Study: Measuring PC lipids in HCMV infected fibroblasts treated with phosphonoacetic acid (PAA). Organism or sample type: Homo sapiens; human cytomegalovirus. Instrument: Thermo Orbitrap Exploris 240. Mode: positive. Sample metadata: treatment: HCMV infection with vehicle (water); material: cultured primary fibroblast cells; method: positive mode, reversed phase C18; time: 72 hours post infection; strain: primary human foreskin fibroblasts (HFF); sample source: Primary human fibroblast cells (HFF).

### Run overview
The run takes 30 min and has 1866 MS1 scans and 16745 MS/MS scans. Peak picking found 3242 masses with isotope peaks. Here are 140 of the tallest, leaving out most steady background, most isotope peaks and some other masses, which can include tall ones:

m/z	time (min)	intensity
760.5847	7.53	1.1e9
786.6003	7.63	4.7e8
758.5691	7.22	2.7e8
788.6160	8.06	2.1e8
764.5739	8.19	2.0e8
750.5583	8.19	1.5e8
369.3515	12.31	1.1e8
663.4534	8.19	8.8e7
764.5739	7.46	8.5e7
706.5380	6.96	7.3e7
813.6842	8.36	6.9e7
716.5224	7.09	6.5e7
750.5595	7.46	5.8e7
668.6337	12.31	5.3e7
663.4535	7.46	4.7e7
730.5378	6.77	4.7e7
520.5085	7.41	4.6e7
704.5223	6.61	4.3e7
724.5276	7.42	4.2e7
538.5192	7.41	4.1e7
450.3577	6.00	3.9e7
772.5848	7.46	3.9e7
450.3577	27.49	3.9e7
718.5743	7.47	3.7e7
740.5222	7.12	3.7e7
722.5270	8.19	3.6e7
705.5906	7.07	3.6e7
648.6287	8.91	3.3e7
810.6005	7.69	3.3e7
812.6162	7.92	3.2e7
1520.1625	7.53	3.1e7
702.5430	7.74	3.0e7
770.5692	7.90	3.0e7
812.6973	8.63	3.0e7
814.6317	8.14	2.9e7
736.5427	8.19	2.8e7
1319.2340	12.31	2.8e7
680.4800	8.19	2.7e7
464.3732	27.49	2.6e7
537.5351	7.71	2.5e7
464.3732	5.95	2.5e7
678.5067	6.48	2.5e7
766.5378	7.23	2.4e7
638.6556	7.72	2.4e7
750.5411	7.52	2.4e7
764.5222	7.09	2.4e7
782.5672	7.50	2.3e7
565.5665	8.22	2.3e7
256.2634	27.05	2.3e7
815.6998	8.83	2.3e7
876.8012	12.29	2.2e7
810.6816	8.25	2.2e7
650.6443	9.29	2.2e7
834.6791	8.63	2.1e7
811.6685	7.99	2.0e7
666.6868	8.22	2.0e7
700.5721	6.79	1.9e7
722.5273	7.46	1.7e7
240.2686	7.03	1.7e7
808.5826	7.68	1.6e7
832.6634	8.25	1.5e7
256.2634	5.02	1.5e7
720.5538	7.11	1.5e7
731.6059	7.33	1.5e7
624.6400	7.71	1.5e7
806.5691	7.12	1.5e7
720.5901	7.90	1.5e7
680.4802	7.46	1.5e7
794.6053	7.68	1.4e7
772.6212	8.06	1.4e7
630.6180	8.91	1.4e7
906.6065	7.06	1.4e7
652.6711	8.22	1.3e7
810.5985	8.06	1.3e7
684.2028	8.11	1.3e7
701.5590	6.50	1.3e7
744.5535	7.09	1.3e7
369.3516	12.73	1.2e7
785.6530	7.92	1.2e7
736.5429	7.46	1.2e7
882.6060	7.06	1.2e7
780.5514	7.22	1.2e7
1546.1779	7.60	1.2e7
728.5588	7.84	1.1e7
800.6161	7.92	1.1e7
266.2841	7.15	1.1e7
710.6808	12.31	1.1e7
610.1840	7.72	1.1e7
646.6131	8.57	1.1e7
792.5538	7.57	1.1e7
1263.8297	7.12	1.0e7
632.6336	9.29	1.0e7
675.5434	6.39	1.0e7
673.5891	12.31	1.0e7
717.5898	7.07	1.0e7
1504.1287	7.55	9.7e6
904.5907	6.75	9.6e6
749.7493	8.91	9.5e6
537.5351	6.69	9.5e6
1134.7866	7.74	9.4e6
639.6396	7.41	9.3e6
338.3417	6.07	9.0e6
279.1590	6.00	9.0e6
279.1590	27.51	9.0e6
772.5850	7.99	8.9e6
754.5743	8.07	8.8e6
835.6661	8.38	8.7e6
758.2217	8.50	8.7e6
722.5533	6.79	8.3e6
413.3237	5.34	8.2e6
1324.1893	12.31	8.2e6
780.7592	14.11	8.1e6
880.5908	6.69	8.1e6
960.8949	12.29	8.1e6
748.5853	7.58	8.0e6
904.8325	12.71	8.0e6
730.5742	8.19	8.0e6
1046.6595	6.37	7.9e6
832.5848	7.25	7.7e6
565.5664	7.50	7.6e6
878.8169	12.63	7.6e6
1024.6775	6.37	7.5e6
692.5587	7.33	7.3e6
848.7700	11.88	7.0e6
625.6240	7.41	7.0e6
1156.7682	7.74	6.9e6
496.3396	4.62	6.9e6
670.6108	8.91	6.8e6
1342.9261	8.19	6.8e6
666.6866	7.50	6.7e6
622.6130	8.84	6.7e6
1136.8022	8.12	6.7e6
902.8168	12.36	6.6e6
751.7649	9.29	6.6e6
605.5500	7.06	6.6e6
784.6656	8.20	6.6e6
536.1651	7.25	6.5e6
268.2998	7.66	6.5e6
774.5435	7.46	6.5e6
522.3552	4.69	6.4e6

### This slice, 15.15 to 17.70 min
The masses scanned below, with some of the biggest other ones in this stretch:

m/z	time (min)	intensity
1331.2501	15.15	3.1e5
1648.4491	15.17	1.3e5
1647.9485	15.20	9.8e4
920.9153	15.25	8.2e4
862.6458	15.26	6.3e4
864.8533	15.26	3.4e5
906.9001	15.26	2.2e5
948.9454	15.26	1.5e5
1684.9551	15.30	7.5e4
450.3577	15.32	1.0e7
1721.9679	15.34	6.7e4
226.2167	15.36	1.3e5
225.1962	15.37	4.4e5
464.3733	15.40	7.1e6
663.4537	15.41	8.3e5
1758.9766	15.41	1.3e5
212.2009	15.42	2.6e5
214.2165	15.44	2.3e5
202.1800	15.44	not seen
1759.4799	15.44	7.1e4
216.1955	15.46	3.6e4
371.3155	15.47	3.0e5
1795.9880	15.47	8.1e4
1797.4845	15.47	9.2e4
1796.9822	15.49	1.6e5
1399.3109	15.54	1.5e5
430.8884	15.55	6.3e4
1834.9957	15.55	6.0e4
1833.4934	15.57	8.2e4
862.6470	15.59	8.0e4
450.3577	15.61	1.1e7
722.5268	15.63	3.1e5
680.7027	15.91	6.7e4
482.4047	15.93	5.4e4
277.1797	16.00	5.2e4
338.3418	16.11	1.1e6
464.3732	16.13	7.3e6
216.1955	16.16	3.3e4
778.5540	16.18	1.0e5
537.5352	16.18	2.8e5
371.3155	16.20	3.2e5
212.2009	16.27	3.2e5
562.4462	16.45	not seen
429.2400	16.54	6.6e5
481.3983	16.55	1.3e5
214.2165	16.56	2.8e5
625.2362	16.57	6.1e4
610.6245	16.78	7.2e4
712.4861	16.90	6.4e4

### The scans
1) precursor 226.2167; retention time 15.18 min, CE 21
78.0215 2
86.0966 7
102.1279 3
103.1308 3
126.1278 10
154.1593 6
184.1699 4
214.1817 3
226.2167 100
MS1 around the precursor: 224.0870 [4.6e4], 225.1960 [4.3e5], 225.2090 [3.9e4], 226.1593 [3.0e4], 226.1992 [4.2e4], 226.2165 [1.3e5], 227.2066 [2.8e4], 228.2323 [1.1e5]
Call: Ion formula C14H28NO+; adduct and structure open. (p = 0.98).
Fragment ions:
  226.2167 = C14H28NO+ (precursor)
  184.1699 = C11H22NO+ loss of C3H6
  154.1593 = C10H20N+ loss of C4H8O
  126.1278 = C8H16N+
  102.1279 = C6H16N+
  86.0966 = C5H12N+

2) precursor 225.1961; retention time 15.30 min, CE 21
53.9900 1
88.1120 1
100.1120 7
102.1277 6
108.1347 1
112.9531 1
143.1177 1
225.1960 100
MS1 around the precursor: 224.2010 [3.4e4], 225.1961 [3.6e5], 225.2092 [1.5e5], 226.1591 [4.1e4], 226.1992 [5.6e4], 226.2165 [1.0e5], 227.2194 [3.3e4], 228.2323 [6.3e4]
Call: Best structure, with high confidence: Dicyclohexylurea, O=C(NC1CCCCC1)NC1CCCCC1 (C13H24N2O, [M+H]+). (p = 0.92).
Fragment ions:
  225.1960 = C13H25N2O+ (precursor)
  143.1177 = C7H15N2O+ from *NC(=O)NC1CCCCC1
  102.1277 = C6H16N+
  100.1120 = C6H14N+ from *NC1CCCCC1
  88.1120 = C5H14N+
Ranked candidates for C13H24N2O [M+H]+:
  Dicyclohexylurea, O=C(NC1CCCCC1)NC1CCCCC1 0.92
  other 0.08

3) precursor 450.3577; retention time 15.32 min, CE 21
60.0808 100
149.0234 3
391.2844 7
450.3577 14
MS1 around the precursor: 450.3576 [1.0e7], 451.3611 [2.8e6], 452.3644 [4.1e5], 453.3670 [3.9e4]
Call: Ion formula C27H48NO4+; adduct and structure open. (p = 0.97).
Fragment ions:
  450.3577 = C27H48NO4+ (precursor)
  391.2844 = C24H39O4+ loss of C3H9N
  60.0808 = C3H10N+

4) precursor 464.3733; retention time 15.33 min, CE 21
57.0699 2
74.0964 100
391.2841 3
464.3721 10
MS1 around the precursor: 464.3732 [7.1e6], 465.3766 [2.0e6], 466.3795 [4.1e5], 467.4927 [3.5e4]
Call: Best ion formula, uncertain: C28H50NO4+. (p = 0.78).
Fragment ions:
  464.3721 = C28H50NO4+ (precursor)
  74.0964 = C4H12N+

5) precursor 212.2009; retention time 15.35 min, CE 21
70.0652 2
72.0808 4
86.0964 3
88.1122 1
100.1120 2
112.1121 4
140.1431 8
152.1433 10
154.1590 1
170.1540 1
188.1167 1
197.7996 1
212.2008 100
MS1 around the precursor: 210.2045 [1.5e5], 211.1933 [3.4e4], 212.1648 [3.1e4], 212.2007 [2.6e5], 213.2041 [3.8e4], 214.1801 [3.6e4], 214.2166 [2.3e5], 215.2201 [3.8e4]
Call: Ion formula C13H26NO+; adduct and structure open. (p = 0.99).
Fragment ions:
  212.2008 = C13H26NO+ (precursor)
  170.1540 = C10H20NO+ loss of C3H6
  154.1590 = C10H20N+ loss of C3H6O
  152.1433 = C10H18N+ loss of C3H8O
  140.1431 = C9H18N+ loss of C4H8O
  112.1121 = C7H14N+
  100.1120 = C6H14N+
  88.1122 = C5H14N+
  86.0964 = C5H12N+
  72.0808 = C4H10N+
  70.0652 = C4H8N+

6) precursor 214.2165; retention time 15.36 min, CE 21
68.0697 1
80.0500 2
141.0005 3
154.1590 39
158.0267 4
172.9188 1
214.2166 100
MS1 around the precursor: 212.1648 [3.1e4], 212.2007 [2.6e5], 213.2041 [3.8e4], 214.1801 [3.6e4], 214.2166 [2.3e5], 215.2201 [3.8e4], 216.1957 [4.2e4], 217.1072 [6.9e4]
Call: Likely formula C13H27NO ([M+H]+, ion C13H28NO+). (p = 0.94).
Fragment ions:
  214.2166 = C13H28NO+ (precursor)
  154.1590 = C10H20N+ loss of C3H8O

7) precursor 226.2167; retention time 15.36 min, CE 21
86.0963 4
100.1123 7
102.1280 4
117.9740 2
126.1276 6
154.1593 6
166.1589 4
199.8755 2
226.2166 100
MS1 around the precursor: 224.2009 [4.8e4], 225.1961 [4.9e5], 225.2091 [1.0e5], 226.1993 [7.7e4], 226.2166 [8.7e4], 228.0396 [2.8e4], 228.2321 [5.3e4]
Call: Best ion formula, uncertain: C14H28NO+. (p = 0.84).
Fragment ions:
  226.2166 = C14H28NO+ (precursor)
  166.1589 = C11H20N+ loss of C3H8O
  154.1593 = C10H20N+ loss of C4H8O
  126.1276 = C8H16N+
  102.1280 = C6H16N+
  100.1123 = C6H14N+
  86.0963 = C5H12N+

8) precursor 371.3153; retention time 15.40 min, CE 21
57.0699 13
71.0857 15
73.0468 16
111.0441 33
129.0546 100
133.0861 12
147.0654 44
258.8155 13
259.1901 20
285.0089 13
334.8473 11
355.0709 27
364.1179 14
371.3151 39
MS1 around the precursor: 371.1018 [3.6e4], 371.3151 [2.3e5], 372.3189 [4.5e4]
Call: Formula C22H42O4, ion [M+H]+. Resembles Di(2-ethylhexyl) adipate (CCCCC(CC)COC(=O)CCCCC(=O)OCC(CC)CCCC) but not peak for peak; possibly an isomer. (Lipids and lipid-like molecules / Fatty Acyls).
Fragment ions:
  371.3151 = C22H43O4+ (precursor)
  259.1901 = C14H27O4+
  147.0654 = C6H11O4+
  129.0546 = C6H9O3+
  111.0441 = C6H7O2+
  71.0857 = C5H11+
  57.0699 = C4H9+

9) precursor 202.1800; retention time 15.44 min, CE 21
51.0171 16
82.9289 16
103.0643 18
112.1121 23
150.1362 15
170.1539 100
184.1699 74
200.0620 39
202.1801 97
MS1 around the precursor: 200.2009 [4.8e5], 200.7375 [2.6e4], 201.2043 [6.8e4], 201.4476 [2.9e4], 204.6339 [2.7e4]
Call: Likely formula C11H23NO2 ([M+H]+, ion C11H24NO2+). (p = 0.95).
Fragment ions:
  202.1801 = C11H24NO2+ (precursor)
  184.1699 = C11H22NO+ loss of H2O
  170.1539 = C10H20NO+ loss of CH4O
  112.1121 = C7H14N+ loss of C4H10O2
Ranked candidates for C11H23NO2 [M+H]+:
  11-aminoundecanoicacid, NCCCCCCCCCCC(=O)O 0.11
  other 0.89

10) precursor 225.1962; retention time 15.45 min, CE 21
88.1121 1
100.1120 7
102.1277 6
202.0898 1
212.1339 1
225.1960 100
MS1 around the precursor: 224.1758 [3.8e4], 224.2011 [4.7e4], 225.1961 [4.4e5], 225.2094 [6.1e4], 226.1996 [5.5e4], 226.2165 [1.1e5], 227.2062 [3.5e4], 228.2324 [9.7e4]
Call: Best structure, with high confidence: Dicyclohexylurea, O=C(NC1CCCCC1)NC1CCCCC1 (C13H24N2O, [M+H]+). (p = 0.92). Class: Organic carbonic acids and derivatives.
Fragment ions:
  225.1960 = C13H25N2O+ (precursor)
  102.1277 = C6H16N+
  100.1120 = C6H14N+ from *NC1CCCCC1
  88.1121 = C5H14N+
Ranked candidates for C13H24N2O [M+H]+:
  Dicyclohexylurea, O=C(NC1CCCCC1)NC1CCCCC1 0.92
  other 0.08

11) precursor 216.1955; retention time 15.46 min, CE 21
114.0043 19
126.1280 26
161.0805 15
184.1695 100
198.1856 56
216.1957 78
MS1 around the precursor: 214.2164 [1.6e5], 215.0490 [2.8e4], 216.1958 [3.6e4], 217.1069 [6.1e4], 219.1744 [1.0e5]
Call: Likely formula C12H25NO2 ([M+H]+, ion C12H26NO2+). (p = 0.89).
Fragment ions:
  216.1957 = C12H26NO2+ (precursor)
  198.1856 = C12H24NO+ loss of H2O
  184.1695 = C11H22NO+ loss of CH4O
  126.1280 = C8H16N+ loss of C4H10O2

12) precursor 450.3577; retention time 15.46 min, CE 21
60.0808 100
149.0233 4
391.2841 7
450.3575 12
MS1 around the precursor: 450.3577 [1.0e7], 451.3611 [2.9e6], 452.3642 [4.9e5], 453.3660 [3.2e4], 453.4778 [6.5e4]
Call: Ion formula C27H48NO4+; adduct and structure open. (p = 0.97).
Fragment ions:
  450.3575 = C27H48NO4+ (precursor)
  391.2841 = C24H39O4+ loss of C3H9N
  149.0233 = C8H5O3+
  60.0808 = C3H10N+

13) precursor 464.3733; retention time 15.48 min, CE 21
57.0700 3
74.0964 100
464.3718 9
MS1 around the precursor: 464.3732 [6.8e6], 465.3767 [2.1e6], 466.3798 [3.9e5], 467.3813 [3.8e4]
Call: Best ion formula, uncertain: C28H50NO4+. (p = 0.78).
Fragment ions:
  464.3718 = C28H50NO4+ (precursor)
  74.0964 = C4H12N+

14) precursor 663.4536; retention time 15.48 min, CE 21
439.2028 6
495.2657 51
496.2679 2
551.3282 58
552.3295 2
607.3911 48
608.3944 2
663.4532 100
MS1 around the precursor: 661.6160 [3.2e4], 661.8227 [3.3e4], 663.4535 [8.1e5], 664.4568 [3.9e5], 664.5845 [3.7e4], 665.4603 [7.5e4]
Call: Level 2: Tris(2,4-di-tert-butylphenyl)phosphate | C42H63O4P | [M+H]+ | CC(C)(C)c1ccc(OP(=O)(Oc2ccc(C(C)(C)C)cc2C(C)(C)C)Oc2ccc(C(C)(C)C)cc2C(C)(C)C)c(C(C)(C)C)c1. (Organic phosphoric acids and derivatives).
Fragment ions:
  663.4532 = C42H64O4P+ (precursor)
  607.3911 = C38H56O4P+ loss of C4H8
  551.3282 = C34H48O4P+
  495.2657 = C30H40O4P+
  439.2028 = C26H32O4P+

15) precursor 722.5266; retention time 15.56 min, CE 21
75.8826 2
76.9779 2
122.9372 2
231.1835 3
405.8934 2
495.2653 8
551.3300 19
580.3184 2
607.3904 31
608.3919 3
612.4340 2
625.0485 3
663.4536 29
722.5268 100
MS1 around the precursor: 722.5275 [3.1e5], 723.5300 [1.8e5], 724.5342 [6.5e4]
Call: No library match. Candidate ion formulas, none certain: C45H73NO4P+ 0.26. Neutral losses: C3H9N to 663.4536.

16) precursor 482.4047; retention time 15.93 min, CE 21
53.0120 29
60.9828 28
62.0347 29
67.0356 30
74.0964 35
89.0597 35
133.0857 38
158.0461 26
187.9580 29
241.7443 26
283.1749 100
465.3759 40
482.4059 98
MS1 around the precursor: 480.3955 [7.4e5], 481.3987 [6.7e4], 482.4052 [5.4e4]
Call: Best ion formula, uncertain: C25H56NO7+. The call may need more than this one scan.

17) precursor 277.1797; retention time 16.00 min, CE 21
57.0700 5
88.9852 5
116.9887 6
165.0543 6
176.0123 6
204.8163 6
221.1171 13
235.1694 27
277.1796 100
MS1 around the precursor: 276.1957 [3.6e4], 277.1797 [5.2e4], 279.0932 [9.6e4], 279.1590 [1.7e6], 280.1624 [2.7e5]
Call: Ion formula C17H25O3+; adduct and structure open. (p = 0.92).
Fragment ions:
  277.1796 = C17H25O3+ (precursor)
  235.1694 = C15H23O2+ loss of C2H2O
  221.1171 = C13H17O3+ loss of C4H8
  165.0543 = C9H9O3+
  57.0700 = C4H9+
Ranked candidates for C17H24O3 [M+H]+:
  (2,6-ditert-butyl-4-formylphenyl) acetate, CC(=O)Oc1c(C(C)(C)C)cc(C=O)cc1C(C)(C)C 0.20
  5,6-dibutoxy-2,3-dihydroinden-1-one, CCCCOc1cc2c(cc1OCCCC)C(=O)CC2 0.08
  (3,6-ditert-butyl-2-formylphenyl) acetate, CC(=O)Oc1c(C(C)(C)C)ccc(C(C)(C)C)c1C=O 0.04
  other 0.68

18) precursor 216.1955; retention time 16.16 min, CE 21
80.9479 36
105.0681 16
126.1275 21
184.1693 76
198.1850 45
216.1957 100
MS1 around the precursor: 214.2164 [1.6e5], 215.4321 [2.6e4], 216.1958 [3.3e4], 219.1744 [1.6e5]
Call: Likely formula C12H25NO2 ([M+H]+, ion C12H26NO2+). (p = 0.87).
Fragment ions:
  216.1957 = C12H26NO2+ (precursor)
  198.1850 = C12H24NO+ loss of H2O
  184.1693 = C11H22NO+ loss of CH4O
  126.1275 = C8H16N+ loss of C4H10O2

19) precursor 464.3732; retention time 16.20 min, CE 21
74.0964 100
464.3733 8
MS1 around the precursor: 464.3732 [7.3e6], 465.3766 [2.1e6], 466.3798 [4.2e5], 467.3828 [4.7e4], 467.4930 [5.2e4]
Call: Best ion formula, uncertain: C28H50NO4+. (p = 0.78).
Fragment ions:
  464.3733 = C28H50NO4+ (precursor)
  74.0964 = C4H12N+

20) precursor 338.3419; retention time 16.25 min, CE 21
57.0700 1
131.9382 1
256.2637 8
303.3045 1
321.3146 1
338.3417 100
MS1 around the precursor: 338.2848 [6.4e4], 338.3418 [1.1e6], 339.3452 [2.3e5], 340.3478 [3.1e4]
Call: Ion formula C22H44NO+; adduct and structure open. (p = 1.00).
Fragment ions:
  338.3417 = C22H44NO+ (precursor)
  321.3146 = C22H41O+ loss of NH3
  303.3045 = C22H39+ loss of H2O + NH3
  256.2637 = C16H34NO+ loss of C6H10
  57.0700 = C4H9+

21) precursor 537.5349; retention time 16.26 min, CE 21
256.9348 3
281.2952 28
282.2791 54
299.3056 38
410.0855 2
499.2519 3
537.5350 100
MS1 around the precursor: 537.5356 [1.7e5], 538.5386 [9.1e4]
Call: Ion formula C34H69N2O2+; adduct and structure open. (p = 1.00). Class: Fatty Acyls.
Fragment ions:
  537.5350 = C34H69N2O2+ (precursor)
  299.3056 = C18H39N2O+
  282.2791 = C18H36NO+
  281.2952 = C18H37N2+

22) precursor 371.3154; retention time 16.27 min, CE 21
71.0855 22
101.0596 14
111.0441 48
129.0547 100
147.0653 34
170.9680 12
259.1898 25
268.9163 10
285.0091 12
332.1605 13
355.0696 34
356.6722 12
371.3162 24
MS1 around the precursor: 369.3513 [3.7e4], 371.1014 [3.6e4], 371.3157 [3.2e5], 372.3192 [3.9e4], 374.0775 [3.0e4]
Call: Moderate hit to Di(2-ethylhexyl) adipate, CCCCC(CC)COC(=O)CCCCC(=O)OCC(CC)CCCC; C22H42O4 as [M+H]+. The formula is firmer than the structure. (Lipids and lipid-like molecules > Fatty Acyls).
Fragment ions:
  371.3162 = C22H43O4+ (precursor)
  259.1898 = C14H27O4+
  147.0653 = C6H11O4+
  129.0547 = C6H9O3+
  111.0441 = C6H7O2+
  101.0596 = C5H9O2+
  71.0855 = C5H11+

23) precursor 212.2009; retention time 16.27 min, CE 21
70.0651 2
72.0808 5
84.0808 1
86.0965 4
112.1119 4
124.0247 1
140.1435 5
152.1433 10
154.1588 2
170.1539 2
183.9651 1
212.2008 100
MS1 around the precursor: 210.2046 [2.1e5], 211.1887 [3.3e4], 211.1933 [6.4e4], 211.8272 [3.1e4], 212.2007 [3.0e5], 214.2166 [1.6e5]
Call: Ion formula C13H26NO+; adduct and structure open. (p = 0.99).
Fragment ions:
  212.2008 = C13H26NO+ (precursor)
  170.1539 = C10H20NO+ loss of C3H6
  154.1588 = C10H20N+ loss of C3H6O
  152.1433 = C10H18N+ loss of C3H8O
  140.1435 = C9H18N+ loss of C4H8O
  112.1119 = C7H14N+
  86.0965 = C5H12N+
  84.0808 = C5H10N+
  72.0808 = C4H10N+
  70.0651 = C4H8N+

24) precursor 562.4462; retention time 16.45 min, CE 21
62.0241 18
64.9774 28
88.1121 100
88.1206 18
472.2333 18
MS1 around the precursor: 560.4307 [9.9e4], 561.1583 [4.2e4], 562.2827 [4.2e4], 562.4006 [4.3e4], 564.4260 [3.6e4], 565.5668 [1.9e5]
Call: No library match. Candidate ion formulas, none certain: C34H60NO5+ 0.35.

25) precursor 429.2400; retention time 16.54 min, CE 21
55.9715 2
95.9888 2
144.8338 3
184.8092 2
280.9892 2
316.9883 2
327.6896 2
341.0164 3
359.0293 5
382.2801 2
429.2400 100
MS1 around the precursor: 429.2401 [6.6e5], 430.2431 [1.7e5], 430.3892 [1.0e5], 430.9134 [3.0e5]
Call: Reads as siloxane background ion. A better scan would help confirm this. (p = 0.93)

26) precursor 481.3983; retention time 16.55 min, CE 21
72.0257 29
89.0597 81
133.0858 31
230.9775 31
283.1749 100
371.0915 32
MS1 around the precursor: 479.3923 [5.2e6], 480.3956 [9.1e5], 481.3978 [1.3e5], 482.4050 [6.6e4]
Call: Best ion formula, uncertain: C28H53N2O4+. This ion alone may not settle the call. Much of the strong signal is not assigned to this ion.

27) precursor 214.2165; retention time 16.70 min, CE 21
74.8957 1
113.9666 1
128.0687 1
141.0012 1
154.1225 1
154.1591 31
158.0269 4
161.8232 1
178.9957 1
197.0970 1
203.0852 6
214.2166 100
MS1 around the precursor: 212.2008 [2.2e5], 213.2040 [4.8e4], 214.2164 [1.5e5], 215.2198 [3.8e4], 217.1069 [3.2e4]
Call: Ion formula C13H28NO+; adduct and structure open. A better scan would help confirm this. (p = 0.92).
Fragment ions:
  214.2166 = C13H28NO+ (precursor)
  154.1591 = C10H20N+ loss of C3H8O

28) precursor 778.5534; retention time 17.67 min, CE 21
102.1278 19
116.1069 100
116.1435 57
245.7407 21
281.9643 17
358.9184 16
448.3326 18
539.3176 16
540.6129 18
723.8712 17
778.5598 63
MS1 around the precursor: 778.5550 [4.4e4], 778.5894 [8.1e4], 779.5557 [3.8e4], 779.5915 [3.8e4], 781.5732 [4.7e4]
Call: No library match. No formula scored well. The spectrum may be mixed.

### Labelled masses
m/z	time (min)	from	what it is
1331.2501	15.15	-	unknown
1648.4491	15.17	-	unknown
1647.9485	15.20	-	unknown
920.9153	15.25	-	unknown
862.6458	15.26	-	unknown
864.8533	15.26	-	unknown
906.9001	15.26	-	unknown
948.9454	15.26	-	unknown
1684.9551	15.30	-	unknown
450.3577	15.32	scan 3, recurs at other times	C27H48NO4+ (perhaps background, or a peak's tail)
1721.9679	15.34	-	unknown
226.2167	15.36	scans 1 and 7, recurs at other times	C14H28NO+ (perhaps background, or a peak's tail)
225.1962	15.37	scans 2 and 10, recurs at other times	Dicyclohexylurea, C13H24N2O [M+H]+, usually a lab contaminant (perhaps background, or a peak's tail)
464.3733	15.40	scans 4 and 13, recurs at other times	tentatively C28H50NO4+ (perhaps background, or a peak's tail)
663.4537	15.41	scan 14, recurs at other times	putatively Tris(2,4-di-tert-butylphenyl)phosphate, C42H63O4P [M+H]+, usually a lab contaminant (perhaps background, or a peak's tail)
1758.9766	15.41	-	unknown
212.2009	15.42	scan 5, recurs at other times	C13H26NO+ (perhaps background, or a peak's tail)
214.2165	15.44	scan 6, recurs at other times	probably C13H27NO [M+H]+ (perhaps background, or a peak's tail)
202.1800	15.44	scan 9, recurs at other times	probably C11H23NO2 [M+H]+ (not in the survey scan, so doubtful) (perhaps background, or a peak's tail)
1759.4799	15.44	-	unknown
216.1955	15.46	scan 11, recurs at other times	probably C12H25NO2 [M+H]+ (perhaps background, or a peak's tail)
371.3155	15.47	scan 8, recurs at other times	tentatively Di(2-ethylhexyl) adipate or an isomer, C22H42O4 [M+H]+, usually a lab contaminant (perhaps background, or a peak's tail)
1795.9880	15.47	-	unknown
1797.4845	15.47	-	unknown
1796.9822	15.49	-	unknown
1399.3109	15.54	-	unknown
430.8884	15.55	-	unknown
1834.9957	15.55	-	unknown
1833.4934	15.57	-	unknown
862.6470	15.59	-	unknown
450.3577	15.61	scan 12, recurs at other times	C27H48NO4+ (perhaps background, or a peak's tail)
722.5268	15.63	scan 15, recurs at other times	unknown (perhaps background, or a peak's tail)
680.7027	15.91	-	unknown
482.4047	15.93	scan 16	tentatively C25H56NO7+
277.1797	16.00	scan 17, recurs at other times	C17H25O3+ (perhaps background, or a peak's tail)
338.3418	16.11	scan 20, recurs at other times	C22H44NO+ (perhaps background, or a peak's tail)
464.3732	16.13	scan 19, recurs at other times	tentatively C28H50NO4+ (perhaps background, or a peak's tail)
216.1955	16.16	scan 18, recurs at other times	probably C12H25NO2 [M+H]+ (perhaps background, or a peak's tail)
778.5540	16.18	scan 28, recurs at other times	unknown (perhaps background, or a peak's tail)
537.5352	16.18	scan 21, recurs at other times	C34H69N2O2+ (perhaps background, or a peak's tail)
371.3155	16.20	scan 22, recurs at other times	tentatively Di(2-ethylhexyl) adipate or an isomer, C22H42O4 [M+H]+, usually a lab contaminant (perhaps background, or a peak's tail)
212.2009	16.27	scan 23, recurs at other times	C13H26NO+ (perhaps background, or a peak's tail)
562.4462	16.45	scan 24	unknown
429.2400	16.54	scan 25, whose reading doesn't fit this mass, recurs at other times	unknown (perhaps background, or a peak's tail)
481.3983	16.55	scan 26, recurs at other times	tentatively C28H53N2O4+ (the spectrum may be mixed) (perhaps background, or a peak's tail)
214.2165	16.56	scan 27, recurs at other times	probably C13H28NO+ (perhaps background, or a peak's tail)
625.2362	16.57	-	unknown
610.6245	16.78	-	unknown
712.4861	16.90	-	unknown